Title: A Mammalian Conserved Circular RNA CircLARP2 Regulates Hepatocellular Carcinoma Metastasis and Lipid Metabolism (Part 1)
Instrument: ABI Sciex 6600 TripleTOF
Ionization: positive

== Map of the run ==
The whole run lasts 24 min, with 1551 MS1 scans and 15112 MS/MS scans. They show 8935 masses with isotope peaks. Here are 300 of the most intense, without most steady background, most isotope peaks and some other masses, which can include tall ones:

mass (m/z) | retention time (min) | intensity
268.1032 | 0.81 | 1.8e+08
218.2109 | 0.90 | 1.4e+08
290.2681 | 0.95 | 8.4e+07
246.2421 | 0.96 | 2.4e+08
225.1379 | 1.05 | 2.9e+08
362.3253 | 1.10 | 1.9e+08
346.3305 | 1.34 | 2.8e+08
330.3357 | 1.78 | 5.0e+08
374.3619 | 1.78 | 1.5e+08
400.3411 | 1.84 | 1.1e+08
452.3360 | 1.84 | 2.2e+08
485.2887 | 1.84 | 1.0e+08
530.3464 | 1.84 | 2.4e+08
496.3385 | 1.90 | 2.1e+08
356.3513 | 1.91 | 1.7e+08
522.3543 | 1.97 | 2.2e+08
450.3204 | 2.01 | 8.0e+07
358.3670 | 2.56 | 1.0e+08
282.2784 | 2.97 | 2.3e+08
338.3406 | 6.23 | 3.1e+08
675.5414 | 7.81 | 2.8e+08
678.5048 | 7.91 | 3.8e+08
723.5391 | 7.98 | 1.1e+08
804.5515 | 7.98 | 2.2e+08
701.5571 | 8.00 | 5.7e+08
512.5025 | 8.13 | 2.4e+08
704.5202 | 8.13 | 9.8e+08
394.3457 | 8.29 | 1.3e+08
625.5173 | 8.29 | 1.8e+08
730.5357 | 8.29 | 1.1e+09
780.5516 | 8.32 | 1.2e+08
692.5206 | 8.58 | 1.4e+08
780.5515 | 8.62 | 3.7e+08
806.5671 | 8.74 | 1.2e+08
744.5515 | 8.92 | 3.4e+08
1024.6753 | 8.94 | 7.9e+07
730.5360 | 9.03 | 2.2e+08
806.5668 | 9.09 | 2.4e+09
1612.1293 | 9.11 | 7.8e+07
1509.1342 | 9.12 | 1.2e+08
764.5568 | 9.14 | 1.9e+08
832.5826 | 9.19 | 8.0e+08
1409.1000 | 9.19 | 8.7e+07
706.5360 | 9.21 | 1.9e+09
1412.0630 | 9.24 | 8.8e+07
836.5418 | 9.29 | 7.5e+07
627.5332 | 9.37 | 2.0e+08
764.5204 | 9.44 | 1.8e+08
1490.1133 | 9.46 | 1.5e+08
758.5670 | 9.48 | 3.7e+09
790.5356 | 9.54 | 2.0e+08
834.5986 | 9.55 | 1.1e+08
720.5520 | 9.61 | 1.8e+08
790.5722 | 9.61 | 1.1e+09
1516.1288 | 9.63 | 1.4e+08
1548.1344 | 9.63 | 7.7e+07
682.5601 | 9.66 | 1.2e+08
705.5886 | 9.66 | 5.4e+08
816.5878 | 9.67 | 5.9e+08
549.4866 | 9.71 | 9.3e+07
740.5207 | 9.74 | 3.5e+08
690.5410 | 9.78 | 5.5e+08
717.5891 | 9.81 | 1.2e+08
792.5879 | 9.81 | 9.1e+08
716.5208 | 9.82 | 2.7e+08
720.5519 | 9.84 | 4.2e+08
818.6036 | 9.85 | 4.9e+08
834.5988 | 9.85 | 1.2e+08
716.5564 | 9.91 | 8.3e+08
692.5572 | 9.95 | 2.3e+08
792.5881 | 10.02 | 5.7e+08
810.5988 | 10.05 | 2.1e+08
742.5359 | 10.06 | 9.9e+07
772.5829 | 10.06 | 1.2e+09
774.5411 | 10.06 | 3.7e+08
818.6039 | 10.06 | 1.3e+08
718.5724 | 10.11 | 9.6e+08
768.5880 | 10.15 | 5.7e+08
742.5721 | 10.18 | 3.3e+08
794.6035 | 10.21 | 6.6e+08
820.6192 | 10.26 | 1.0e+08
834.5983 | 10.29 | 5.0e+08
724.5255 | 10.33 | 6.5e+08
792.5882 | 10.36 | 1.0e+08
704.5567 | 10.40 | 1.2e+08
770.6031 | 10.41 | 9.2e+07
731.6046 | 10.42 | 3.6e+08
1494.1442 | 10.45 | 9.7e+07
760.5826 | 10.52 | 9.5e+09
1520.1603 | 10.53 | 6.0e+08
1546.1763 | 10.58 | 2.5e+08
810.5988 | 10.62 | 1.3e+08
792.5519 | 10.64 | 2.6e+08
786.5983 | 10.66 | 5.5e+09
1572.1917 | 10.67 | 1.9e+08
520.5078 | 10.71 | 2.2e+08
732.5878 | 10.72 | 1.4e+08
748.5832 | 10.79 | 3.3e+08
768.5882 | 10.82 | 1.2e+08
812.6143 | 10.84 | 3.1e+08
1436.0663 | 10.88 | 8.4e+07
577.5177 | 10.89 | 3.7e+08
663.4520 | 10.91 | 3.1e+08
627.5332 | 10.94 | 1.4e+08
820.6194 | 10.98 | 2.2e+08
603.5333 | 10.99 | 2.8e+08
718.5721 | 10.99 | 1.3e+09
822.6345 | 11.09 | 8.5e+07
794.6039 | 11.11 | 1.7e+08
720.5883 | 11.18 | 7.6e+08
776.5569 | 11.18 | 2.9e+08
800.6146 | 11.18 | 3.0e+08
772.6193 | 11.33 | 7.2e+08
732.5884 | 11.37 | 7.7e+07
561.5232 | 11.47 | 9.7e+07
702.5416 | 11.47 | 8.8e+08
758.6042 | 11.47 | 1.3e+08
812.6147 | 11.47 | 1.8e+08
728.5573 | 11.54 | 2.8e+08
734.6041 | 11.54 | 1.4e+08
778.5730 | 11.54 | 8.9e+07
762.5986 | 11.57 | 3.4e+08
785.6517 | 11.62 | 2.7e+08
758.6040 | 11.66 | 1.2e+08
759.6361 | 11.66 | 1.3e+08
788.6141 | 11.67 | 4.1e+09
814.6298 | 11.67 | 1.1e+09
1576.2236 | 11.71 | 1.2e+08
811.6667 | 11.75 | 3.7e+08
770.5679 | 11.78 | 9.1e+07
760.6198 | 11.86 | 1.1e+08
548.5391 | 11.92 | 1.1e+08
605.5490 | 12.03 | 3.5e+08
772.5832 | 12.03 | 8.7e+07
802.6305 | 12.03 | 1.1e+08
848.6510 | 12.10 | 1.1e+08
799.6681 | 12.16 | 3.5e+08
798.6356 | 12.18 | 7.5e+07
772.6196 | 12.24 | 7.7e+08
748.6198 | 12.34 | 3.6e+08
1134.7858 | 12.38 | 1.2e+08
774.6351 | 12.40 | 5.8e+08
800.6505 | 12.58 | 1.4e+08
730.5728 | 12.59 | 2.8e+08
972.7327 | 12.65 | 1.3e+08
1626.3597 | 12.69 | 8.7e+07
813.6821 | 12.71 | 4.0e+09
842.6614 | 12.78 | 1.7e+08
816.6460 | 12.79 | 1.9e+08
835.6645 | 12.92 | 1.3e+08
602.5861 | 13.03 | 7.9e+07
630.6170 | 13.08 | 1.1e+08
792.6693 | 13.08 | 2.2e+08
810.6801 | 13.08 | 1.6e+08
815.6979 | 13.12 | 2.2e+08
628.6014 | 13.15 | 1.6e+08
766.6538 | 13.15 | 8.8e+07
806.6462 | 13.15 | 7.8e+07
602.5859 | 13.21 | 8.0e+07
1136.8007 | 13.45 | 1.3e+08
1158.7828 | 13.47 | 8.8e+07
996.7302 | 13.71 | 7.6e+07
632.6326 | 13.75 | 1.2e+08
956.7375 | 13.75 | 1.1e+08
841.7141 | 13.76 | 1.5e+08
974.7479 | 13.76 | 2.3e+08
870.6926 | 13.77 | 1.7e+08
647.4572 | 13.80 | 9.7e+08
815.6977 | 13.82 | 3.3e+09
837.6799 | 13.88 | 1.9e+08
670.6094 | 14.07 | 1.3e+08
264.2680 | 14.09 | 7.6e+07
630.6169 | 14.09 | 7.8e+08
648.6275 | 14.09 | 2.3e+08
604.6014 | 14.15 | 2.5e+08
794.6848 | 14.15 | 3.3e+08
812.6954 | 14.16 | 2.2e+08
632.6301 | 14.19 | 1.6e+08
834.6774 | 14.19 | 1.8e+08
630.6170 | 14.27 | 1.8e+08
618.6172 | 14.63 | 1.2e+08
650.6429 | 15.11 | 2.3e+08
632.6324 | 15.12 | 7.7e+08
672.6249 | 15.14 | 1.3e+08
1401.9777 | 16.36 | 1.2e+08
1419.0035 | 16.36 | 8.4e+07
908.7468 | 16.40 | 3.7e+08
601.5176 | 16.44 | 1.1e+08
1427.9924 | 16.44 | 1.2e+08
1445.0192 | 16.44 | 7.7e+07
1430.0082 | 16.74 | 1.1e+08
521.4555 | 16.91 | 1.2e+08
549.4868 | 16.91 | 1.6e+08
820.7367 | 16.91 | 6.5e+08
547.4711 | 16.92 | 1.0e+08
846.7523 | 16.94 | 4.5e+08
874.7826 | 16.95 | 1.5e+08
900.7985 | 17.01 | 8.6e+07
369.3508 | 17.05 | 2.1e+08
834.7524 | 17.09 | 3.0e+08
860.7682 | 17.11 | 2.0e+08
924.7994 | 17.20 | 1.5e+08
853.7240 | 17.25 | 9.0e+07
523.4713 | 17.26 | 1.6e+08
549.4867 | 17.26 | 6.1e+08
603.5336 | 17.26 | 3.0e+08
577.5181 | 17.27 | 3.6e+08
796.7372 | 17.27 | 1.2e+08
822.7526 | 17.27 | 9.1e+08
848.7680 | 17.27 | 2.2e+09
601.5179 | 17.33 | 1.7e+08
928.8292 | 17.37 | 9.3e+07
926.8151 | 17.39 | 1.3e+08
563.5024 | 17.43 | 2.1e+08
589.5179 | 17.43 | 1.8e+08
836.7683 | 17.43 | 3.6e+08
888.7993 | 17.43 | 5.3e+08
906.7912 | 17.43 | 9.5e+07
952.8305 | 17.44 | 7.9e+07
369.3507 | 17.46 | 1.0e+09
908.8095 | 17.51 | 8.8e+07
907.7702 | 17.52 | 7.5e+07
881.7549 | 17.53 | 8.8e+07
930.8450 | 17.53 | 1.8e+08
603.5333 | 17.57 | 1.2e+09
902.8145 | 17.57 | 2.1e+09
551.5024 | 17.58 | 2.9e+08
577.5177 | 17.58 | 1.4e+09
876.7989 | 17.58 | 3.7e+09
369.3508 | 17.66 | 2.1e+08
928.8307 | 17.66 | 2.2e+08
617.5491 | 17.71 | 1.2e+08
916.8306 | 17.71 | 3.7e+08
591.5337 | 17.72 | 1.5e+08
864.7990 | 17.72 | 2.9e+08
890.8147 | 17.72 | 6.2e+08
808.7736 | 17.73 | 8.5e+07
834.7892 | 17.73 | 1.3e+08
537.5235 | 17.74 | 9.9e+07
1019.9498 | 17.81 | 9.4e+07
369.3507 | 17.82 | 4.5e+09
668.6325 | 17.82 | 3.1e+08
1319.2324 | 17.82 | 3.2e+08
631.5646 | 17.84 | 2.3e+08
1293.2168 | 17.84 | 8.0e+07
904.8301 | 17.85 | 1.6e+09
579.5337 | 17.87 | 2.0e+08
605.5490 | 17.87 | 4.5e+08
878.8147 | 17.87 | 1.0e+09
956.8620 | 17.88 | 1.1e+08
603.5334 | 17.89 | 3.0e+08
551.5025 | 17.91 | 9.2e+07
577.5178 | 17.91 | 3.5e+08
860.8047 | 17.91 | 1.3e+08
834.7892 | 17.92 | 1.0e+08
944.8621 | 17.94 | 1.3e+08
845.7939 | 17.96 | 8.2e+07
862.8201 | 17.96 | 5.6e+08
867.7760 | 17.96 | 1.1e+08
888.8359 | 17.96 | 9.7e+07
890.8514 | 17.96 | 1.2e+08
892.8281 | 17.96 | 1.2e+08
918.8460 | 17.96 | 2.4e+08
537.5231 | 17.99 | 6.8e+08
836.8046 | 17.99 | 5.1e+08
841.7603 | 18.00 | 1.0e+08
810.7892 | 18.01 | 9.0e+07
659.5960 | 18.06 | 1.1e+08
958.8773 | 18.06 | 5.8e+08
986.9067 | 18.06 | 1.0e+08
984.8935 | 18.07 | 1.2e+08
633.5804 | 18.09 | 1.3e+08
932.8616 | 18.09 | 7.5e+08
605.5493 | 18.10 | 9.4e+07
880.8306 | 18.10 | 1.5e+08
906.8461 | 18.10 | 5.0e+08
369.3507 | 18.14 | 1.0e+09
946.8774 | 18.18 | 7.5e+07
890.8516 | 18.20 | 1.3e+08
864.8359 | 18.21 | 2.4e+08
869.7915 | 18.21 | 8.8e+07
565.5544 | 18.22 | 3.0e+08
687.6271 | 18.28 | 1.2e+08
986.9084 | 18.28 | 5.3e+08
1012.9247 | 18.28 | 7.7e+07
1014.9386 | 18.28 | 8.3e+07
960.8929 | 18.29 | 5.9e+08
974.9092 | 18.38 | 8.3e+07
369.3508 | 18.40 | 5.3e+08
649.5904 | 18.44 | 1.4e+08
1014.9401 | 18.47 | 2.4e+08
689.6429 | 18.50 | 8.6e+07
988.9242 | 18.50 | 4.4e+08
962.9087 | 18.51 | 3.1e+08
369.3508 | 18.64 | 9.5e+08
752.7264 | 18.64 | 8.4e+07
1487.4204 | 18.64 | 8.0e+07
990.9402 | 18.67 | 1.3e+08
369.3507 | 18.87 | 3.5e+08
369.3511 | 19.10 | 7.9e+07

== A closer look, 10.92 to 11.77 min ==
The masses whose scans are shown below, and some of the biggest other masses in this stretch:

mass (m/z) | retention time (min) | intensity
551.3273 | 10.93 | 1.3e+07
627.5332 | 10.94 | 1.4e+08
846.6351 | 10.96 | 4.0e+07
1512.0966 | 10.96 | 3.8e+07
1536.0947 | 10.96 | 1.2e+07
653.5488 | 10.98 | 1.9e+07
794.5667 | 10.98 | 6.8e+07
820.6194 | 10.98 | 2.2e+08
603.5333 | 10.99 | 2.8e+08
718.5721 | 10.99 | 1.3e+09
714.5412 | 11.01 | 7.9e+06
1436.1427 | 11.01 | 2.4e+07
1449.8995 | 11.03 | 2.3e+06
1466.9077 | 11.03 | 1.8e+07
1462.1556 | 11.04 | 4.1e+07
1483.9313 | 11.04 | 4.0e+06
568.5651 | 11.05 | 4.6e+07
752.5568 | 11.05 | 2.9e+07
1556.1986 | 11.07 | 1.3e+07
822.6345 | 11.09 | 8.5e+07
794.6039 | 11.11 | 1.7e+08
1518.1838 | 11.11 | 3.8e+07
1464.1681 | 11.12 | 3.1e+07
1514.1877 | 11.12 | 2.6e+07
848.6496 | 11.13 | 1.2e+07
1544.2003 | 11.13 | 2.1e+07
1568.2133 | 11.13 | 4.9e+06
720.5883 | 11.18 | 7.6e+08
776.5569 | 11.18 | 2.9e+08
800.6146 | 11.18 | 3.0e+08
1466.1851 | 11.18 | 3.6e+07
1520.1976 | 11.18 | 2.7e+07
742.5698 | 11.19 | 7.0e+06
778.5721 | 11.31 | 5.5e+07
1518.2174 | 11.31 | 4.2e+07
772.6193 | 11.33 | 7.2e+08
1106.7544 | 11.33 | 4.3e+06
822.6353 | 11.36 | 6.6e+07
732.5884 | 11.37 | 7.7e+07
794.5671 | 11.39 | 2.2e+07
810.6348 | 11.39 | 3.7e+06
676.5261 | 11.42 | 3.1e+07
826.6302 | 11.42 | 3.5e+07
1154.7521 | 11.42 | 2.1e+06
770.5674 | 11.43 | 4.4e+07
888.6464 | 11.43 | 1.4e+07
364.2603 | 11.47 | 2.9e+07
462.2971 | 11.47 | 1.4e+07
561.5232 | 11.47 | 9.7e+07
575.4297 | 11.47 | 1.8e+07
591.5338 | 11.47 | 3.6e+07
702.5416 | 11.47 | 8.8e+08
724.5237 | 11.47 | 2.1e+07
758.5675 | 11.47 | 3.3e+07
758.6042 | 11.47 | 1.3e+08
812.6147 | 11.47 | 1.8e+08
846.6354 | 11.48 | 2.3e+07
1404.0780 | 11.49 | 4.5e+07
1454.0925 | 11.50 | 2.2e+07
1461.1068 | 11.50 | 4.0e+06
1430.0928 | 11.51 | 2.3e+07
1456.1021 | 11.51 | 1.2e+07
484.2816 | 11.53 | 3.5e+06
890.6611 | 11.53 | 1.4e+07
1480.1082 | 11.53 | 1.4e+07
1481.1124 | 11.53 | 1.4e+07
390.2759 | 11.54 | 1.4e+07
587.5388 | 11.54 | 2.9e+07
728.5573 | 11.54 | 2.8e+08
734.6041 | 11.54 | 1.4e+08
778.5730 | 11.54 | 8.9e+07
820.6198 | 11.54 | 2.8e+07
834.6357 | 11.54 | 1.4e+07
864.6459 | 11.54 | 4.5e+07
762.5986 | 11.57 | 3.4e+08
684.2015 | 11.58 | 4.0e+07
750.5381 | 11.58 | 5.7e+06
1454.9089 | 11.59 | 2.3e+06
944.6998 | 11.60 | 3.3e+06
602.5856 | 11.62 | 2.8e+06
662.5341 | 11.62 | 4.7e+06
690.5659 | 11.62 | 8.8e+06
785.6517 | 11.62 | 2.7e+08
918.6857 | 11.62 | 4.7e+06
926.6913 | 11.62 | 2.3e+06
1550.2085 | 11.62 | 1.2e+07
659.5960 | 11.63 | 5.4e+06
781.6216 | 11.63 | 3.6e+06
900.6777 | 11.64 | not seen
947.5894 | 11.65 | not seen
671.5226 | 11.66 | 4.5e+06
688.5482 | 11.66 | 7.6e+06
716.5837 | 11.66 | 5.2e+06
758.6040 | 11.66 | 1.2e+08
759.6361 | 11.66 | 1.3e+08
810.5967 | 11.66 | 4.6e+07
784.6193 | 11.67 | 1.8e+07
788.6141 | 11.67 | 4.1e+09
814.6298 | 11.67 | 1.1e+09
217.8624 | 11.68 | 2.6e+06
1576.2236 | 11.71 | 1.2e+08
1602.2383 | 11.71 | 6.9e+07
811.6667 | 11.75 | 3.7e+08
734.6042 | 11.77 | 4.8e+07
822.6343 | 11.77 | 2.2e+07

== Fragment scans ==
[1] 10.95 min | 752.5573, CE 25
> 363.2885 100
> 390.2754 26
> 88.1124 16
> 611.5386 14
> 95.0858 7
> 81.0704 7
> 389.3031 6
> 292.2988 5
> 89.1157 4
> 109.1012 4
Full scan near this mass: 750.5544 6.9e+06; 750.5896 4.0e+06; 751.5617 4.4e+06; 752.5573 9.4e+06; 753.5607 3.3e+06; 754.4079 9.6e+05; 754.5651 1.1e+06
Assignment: Losses from the precursor: C2H8NO4P to 611.5386. A weak lead: PE O-38:5, C43H78NO7P, [M+H]+.

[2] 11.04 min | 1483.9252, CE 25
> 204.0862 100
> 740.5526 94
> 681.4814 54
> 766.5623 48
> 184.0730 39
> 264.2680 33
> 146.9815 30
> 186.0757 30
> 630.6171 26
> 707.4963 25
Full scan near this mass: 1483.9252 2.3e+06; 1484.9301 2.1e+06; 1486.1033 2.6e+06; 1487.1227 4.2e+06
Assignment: No confident match or formula.

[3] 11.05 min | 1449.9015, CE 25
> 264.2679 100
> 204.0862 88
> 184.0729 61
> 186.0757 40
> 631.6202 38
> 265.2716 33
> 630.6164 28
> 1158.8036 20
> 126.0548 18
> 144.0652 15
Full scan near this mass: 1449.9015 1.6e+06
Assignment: Low-mass fragments fit 144.0652 C6H10NO3+, 126.0548 C6H8NO2+.

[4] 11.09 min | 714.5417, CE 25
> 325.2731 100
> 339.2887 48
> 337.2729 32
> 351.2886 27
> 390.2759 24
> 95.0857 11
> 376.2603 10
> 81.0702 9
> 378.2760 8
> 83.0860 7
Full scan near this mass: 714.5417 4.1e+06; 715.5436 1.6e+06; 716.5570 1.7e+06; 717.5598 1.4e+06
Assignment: C40H77NO7P+; most likely C40H76NO7P as [M+H]+. No structure assigned. Likely class: Glycerophospholipids.

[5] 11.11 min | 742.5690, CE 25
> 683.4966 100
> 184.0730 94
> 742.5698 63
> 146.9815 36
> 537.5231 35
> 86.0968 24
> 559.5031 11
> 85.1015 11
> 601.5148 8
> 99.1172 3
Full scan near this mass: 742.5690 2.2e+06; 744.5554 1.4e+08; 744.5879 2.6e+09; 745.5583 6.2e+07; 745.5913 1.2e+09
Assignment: Losses from the precursor: C3H9N to 683.4966. Ion formula C40H82NNaO7P+; adduct and structure open. Likely class: Glycerophospholipids. This ion alone may not settle the call.

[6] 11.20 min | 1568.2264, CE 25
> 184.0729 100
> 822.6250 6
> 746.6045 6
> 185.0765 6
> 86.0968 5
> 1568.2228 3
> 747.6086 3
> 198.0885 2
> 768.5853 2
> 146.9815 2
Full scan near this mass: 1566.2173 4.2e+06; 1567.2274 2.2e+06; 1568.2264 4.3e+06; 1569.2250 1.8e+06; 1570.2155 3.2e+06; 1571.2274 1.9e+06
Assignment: Tentative composition C90H173N2O14P2+.

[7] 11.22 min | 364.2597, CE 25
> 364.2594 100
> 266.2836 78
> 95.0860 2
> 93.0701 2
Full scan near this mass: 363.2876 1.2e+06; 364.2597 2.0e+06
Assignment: Losses from the precursor: H3PO4 to 266.2836. Probably SPBP 18:0;O2, C18H40NO5P, as [M+H-H2O]+.

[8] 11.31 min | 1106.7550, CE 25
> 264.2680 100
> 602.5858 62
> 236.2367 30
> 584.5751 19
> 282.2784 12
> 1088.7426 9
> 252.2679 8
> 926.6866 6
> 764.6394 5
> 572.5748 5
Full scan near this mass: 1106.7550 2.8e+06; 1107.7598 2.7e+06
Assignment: C58H108NO18+; most likely C58H107NO18 as [M+H]+. No structure assigned. Likely class: Sphingolipids.
Candidates for C58H107NO18 [M+H]+, with the chance of each: CCCCCCCCC=CCCCCCCCCCCCC(=O)NC(COC1OC(CO)C(OC2OC(CO)C(OC3OC(CO)C(O)C(O)C3O)C(O)C2O)C(O)C1O)C(O)C=CCCCCCCCCCCCCC (0.18); iGb3Cer d18:1/22:1, CCCCCCCCC=CCCCCCCCCCCCC(=O)NC(COC1OC(CO)C(OC2OC(CO)C(O)C(OC3OC(CO)C(O)C(O)C3O)C2O)C(O)C1O)C(O)C=CCCCCCCCCCCCCC (0.07); CCCCCCCCC=CCCCCCCCCCCCCCC(=O)NC(COC1OC(CO)C(OC2OC(CO)C(OC3OC(CO)C(O)C(O)C3O)C(O)C2O)C(O)C1O)C(O)C=CCCCCCCCCCCC (in silico) (0.03); something else (0.72)

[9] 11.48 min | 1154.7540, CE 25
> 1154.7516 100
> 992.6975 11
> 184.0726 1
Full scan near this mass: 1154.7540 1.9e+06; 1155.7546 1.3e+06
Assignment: [M+Na]+ of C60H109NO18; a weak lead is CCCCCCC=CCCCCCCCC(=O)NC(COC1OC(CO)C(OC2OC(CO)C(OC3OC(CO)C(O)C(O)C3O)C(O)C2O)C(O)C1O)C(O)C=CCCC=CCCCCCCCCCCCCCCCCC or something close to it. Likely class: Sphingolipids. This ion alone may not settle the call.

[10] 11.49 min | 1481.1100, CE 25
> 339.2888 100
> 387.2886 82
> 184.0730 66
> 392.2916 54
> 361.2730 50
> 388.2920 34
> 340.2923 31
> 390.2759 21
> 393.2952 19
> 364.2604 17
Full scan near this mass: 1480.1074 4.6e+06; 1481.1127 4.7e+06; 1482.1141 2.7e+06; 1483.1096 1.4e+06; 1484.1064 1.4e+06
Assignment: Unknown.

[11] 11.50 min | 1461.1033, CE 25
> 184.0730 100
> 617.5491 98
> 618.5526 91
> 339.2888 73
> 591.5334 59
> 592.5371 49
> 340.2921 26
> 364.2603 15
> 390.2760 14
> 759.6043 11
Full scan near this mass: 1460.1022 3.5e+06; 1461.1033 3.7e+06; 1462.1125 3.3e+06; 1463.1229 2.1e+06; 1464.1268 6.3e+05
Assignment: Unassigned.

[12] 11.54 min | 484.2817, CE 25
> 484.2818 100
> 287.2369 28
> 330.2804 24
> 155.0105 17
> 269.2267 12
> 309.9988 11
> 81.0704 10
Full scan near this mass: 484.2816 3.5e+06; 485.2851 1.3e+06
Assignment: A weak lead: LPE 20:4, C25H44NO7P, [M+H-H2O]+.

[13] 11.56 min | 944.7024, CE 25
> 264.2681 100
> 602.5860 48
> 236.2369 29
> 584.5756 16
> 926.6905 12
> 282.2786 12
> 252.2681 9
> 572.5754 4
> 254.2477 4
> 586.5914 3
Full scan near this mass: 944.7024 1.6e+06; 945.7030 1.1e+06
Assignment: Probably Hex2Cer 40:2;O2, C52H97NO13, as [M+H]+.

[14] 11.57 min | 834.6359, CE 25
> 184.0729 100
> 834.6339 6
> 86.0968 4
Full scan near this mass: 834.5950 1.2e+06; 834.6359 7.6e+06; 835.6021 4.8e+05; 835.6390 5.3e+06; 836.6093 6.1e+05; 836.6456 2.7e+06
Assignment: Ion formula C49H89NO7P+; adduct and structure open.

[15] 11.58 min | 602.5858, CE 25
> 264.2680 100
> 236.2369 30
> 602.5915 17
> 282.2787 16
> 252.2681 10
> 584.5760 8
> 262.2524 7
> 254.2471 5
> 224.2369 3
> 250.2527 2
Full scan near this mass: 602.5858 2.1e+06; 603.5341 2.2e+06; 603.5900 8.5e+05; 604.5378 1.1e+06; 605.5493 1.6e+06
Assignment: Ion formula C40H76NO2+; adduct and structure open. Likely class: Sphingolipids.

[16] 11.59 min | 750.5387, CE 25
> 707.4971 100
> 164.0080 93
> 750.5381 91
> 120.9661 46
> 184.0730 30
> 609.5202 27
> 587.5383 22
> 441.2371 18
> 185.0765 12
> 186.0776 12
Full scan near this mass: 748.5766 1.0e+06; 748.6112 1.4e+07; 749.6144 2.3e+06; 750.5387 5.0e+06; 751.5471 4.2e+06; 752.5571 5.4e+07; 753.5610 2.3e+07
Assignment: Losses from the precursor: C2H8NO4P to 609.5202. Tentative composition C41H78NNaO7P+. This ion alone may not settle the call.

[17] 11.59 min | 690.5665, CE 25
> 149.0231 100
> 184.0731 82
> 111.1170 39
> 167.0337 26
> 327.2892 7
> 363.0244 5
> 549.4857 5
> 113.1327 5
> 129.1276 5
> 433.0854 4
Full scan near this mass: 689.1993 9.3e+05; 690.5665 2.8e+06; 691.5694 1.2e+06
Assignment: Low-mass fragments fit 129.1276 C8H17O+, 113.1327 C8H17+, 111.1170 C8H15+.

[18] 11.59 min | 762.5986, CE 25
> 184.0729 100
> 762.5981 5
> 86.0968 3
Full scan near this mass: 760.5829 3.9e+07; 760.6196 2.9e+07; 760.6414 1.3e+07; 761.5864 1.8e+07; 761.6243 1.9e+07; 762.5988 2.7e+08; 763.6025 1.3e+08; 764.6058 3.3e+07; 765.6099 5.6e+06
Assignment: [M+H]+ of PC 34:0, C42H84NO8P.

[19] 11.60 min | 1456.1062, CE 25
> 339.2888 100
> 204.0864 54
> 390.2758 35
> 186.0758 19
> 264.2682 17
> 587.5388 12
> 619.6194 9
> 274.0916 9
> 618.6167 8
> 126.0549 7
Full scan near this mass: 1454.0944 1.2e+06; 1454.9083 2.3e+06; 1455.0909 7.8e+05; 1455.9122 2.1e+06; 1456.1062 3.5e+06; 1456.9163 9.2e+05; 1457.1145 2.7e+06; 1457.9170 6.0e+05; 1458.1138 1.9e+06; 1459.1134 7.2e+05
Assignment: Probably PE O-36:3, C41H78NO7P, as [2M+H]+. This ion alone may not settle the call.

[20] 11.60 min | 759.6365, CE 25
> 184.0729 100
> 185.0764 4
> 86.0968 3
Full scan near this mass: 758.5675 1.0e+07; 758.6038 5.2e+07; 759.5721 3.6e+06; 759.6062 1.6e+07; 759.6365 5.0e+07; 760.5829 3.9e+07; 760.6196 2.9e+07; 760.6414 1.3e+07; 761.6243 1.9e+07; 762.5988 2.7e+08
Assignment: [M+H]+ of SM 38:1;O2, C43H87N2O6P (rule-based lipid annotation).

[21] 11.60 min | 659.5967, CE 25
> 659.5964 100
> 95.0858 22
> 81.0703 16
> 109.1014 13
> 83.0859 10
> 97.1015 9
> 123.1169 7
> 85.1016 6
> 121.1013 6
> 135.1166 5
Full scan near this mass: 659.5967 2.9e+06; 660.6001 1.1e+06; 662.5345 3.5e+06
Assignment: Tentative composition C43H79O4+.

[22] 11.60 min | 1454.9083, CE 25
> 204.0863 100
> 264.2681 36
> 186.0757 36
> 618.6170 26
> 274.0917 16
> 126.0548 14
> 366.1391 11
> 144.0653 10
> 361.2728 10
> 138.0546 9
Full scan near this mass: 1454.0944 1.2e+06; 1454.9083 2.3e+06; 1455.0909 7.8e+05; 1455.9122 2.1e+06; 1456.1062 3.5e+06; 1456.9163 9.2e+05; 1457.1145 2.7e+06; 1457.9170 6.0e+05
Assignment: Low-mass fragments fit 144.0653 C6H10NO3+, 126.0548 C6H8NO2+.

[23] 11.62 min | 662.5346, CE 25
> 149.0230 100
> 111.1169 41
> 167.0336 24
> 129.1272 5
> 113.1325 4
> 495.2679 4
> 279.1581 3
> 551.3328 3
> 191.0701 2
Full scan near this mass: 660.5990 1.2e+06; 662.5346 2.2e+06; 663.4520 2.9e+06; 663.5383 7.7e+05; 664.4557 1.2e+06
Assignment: Low-mass fragments fit 149.0230 C8H5O3+, 129.1272 C8H17O+, 111.1169 C8H15+. Commonly read as 149.0230 (phthalate), though other structures fit.

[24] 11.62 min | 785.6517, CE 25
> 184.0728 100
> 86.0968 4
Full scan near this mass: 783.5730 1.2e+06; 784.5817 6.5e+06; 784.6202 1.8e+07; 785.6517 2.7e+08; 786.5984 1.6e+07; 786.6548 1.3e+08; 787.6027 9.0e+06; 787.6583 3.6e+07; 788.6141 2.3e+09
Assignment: C45H90N2O6P+; most likely C45H89N2O6P as [M+H]+. No structure assigned.

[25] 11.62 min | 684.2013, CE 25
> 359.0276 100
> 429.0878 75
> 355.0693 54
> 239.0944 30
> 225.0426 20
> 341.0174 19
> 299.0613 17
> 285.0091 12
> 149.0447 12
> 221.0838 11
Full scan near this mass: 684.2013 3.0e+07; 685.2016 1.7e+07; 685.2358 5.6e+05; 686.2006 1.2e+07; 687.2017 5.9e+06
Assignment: Likely siloxane background ion.

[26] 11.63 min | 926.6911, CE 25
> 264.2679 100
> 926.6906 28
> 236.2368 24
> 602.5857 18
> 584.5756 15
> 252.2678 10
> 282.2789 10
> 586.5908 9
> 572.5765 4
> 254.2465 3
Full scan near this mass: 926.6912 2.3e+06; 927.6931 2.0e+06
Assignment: Appears at about the same time as scan 13, and the two masses fit one molecule, C52H97NO13, as [M+H]+ there and [M+H-H2O]+ here. Losses from the precursor: C12H20O10 to 602.5857. A weak lead: Hex2Cer 40:2;O2, C52H97NO13, [M+H-H2O]+.

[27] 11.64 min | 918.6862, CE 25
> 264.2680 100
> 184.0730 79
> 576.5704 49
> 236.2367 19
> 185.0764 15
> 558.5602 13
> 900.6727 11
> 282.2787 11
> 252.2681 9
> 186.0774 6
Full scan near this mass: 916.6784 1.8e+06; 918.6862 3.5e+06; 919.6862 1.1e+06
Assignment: C50H96NO13+ fits the precursor's mass; [M+H]+ of C50H95NO13. Structure not assigned.

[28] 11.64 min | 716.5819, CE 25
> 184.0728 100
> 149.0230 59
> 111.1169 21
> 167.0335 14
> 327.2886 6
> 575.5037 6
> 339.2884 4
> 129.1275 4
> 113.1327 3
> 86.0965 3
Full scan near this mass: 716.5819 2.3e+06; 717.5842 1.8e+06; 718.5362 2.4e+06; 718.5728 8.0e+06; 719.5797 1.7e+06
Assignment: Low-mass fragments fit 149.0230 C8H5O3+, 111.1169 C8H15+. Commonly read as 149.0230 (phthalate), though other structures fit.

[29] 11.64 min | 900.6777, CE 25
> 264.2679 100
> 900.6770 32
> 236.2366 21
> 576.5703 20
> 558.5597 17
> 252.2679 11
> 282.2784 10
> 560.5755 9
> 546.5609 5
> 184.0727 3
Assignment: Tentative composition C50H94NO12+. This ion alone may not settle the call.

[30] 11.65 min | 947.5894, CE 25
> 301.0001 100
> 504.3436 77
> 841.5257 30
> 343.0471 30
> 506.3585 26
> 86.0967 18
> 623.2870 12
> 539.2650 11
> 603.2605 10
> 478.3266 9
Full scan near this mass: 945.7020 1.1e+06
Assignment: Low-mass fragments fit 86.0967 C5H12N+.

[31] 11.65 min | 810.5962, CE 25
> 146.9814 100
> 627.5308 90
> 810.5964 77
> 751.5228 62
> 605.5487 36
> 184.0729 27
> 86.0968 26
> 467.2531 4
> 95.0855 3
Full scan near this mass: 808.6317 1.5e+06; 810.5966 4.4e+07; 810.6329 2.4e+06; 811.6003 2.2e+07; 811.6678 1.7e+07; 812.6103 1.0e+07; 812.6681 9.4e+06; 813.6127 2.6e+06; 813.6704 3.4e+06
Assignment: Low-mass fragments fit 86.0968 C5H12N+. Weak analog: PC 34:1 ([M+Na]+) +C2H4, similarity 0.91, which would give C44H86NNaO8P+.

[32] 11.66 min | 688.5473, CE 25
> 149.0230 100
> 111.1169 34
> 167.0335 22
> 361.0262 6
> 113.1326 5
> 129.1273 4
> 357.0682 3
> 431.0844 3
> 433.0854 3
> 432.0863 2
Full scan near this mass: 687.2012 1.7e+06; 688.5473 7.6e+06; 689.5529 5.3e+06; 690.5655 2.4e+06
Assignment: Low-mass fragments fit 149.0230 C8H5O3+, 113.1326 C8H17+, 111.1169 C8H15+. Commonly read as 149.0230 (phthalate), though other structures fit.

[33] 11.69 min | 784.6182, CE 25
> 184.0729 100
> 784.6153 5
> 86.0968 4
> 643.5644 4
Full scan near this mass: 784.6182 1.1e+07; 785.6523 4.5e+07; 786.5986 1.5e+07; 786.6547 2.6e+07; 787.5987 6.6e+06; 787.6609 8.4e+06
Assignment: C45H87NO7P+; most likely C45H86NO7P as [M+H]+. No structure assigned. Likely class: Glycerophospholipids.

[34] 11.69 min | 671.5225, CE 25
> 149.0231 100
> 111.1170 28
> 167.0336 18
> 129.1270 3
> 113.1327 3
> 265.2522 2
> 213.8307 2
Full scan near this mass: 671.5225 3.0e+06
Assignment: Low-mass fragments fit 111.1170 C8H15+. Formula candidates: C42H71O6+ 0.86. If right, neutral C42H70O6, [M+H]+.

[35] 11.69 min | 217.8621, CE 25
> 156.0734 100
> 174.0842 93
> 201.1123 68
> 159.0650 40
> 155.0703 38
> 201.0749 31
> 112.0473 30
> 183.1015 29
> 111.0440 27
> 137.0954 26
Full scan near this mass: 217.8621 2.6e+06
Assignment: Unassigned.

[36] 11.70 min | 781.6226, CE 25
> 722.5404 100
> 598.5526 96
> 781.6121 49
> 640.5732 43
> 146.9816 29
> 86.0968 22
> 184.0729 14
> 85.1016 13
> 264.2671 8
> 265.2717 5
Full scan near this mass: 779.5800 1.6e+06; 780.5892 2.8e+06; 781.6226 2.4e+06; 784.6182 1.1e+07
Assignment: Low-mass fragments fit 86.0968 C5H12N+, 85.1016 C6H13+.

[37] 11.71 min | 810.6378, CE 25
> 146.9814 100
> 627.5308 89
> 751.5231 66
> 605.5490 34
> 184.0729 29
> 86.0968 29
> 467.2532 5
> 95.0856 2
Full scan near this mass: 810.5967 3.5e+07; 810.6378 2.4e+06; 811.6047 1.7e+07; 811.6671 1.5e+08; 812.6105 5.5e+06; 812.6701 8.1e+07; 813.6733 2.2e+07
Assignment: Tentative composition C47H89NO7P+. The spectrum may be mixed.

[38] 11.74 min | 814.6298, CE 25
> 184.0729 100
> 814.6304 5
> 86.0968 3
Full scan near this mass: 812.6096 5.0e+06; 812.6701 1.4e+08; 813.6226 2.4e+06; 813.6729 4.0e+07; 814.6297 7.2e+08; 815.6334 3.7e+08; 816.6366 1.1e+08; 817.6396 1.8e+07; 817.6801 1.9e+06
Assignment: C46H89NO8P+; most likely C46H88NO8P as [M+H]+. No structure assigned.

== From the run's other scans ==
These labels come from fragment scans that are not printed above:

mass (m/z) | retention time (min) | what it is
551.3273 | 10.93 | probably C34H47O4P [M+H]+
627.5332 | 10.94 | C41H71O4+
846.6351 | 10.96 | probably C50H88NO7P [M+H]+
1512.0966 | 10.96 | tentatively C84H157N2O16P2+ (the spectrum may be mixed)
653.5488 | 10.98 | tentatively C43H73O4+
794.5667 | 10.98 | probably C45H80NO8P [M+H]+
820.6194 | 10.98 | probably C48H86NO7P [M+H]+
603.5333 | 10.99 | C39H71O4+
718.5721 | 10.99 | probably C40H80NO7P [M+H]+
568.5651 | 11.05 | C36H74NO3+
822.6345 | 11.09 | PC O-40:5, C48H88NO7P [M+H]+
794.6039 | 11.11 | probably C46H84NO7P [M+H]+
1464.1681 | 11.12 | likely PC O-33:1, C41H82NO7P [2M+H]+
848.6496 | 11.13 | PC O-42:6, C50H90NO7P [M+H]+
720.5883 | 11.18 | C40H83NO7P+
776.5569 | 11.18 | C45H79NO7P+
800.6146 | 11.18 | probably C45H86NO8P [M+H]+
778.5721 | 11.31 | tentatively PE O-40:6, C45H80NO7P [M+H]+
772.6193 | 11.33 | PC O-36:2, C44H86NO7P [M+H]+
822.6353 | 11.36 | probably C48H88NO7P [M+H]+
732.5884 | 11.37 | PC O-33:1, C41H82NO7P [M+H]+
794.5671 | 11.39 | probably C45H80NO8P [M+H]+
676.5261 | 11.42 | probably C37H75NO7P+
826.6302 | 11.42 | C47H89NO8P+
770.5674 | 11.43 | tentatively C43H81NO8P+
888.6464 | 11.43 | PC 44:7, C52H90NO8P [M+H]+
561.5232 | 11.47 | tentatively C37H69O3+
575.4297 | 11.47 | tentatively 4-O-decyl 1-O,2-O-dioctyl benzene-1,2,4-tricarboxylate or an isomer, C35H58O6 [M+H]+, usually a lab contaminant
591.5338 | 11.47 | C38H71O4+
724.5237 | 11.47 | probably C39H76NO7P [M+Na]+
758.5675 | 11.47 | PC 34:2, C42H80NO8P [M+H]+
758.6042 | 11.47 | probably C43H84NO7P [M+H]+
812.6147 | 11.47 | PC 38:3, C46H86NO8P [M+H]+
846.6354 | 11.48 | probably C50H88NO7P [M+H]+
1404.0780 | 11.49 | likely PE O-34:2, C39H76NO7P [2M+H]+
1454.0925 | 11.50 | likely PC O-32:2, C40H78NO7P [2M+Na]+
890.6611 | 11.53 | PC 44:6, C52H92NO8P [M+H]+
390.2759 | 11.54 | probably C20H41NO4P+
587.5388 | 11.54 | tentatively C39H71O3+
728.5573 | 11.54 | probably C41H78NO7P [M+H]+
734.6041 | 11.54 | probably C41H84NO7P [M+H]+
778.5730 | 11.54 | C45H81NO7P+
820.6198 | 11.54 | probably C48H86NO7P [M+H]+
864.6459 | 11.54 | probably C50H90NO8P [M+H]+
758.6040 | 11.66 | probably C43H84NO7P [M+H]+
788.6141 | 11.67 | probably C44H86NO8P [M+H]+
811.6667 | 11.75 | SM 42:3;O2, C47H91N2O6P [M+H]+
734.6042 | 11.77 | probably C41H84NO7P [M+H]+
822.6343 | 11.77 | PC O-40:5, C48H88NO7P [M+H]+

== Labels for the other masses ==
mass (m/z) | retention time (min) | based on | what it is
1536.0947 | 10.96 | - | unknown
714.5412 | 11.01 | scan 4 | probably C40H76NO7P [M+H]+
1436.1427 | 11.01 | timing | probably [2M+H]+ of the molecule that gives 718.5721 (C40H80NO7P)
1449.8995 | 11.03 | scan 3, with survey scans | probably an isotope peak of 1448.8943
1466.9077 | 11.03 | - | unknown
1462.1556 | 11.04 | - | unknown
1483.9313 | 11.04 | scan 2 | unknown
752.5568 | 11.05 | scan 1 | tentatively PE O-38:5, C43H78NO7P [M+H]+
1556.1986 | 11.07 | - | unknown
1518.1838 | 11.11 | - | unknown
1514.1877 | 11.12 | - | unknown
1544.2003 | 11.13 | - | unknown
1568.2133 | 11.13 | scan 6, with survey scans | probably an isotope peak of 1566.2146, and not the ion that its scan alone suggests
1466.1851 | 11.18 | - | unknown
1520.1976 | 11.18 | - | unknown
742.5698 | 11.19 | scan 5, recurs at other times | probably C40H82NNaO7P+ (perhaps background, or a peak's tail)
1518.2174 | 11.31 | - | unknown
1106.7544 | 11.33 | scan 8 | probably C58H107NO18 [M+H]+
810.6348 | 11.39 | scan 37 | tentatively C47H89NO7P+ (the spectrum may be mixed)
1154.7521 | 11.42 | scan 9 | tentatively CCCCCCC=CCCCCCCCC(=O)NC(COC1OC(CO)C(OC2OC(CO)C(OC3OC(CO)C(O)C(O)C3O)C(O)C2O)C(O)C1O)C(O)C=CCCC=CCCCCCCCCCCCCCCCCC or an isomer, C60H109NO18 [M+Na]+
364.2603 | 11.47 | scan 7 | likely SPBP 18:0;O2, C18H40NO5P [M+H-H2O]+
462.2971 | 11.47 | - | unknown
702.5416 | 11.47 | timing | probably [M+H]+ of the molecule that gives 1404.0780 (likely PE O-34:2)
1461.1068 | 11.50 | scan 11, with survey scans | probably an isotope peak of 1460.1062
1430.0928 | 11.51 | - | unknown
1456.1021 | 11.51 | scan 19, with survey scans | probably an isotope peak of 1454.0925, and not the ion that its scan alone suggests
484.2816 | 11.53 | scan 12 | tentatively LPE 20:4, C25H44NO7P [M+H-H2O]+
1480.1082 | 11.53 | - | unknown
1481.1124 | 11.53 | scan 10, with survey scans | probably an isotope peak of 1480.1082
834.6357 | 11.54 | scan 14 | C49H89NO7P+
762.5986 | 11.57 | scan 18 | PC 34:0, C42H84NO8P [M+H]+
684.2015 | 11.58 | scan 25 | probably a siloxane background ion
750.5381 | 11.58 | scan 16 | tentatively C41H78NNaO7P+
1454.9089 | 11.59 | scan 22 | unknown
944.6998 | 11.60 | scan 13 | likely Hex2Cer 40:2;O2, C52H97NO13 [M+H]+
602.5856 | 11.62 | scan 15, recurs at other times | C40H76NO2+ (perhaps background, or a peak's tail)
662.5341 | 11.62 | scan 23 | unknown
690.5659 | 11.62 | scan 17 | unknown
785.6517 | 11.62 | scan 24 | probably C45H89N2O6P [M+H]+
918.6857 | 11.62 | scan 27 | probably C50H95NO13 [M+H]+
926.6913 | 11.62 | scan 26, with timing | probably [M+H-H2O]+ of the molecule that gives 944.6998 (likely Hex2Cer 40:2;O2)
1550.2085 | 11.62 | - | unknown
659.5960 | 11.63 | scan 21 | tentatively C43H79O4+
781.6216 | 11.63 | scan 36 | unknown
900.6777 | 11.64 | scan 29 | tentatively C50H94NO12+ (not in the survey scan, so doubtful)
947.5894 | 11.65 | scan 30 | unknown
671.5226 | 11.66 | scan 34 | unknown
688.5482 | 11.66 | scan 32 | unknown
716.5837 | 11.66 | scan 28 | unknown
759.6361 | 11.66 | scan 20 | SM 38:1;O2, C43H87N2O6P [M+H]+
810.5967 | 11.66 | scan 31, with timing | probably [M+Na]+ of the molecule that gives 788.6141 (C44H86NO8P)
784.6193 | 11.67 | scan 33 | probably C45H86NO7P [M+H]+
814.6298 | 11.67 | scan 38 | probably C46H88NO8P [M+H]+
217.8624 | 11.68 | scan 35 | unknown
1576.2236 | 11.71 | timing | probably [2M+H]+ of the molecule that gives 788.6141 (C44H86NO8P)
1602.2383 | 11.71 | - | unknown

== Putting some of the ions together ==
- At 10.99 min, 2 masses probably come from one molecule, C40H80NO7P: 718.5721 [M+H]+ and 1436.1427 [2M+H]+.
- At 11.49 min, 2 masses probably come from one molecule, likely PE O-34:2 (C39H76NO7P): 1404.0780 [2M+H]+ and 702.5416 [M+H]+.
- At 11.60 min, 2 masses probably come from one molecule, likely Hex2Cer 40:2;O2 (C52H97NO13): 944.6998 [M+H]+ and 926.6913 [M+H-H2O]+.
- At 11.67 min, 3 masses probably come from one molecule, C44H86NO8P: 788.6141 [M+H]+, 810.5967 [M+Na]+ and 1576.2236 [2M+H]+.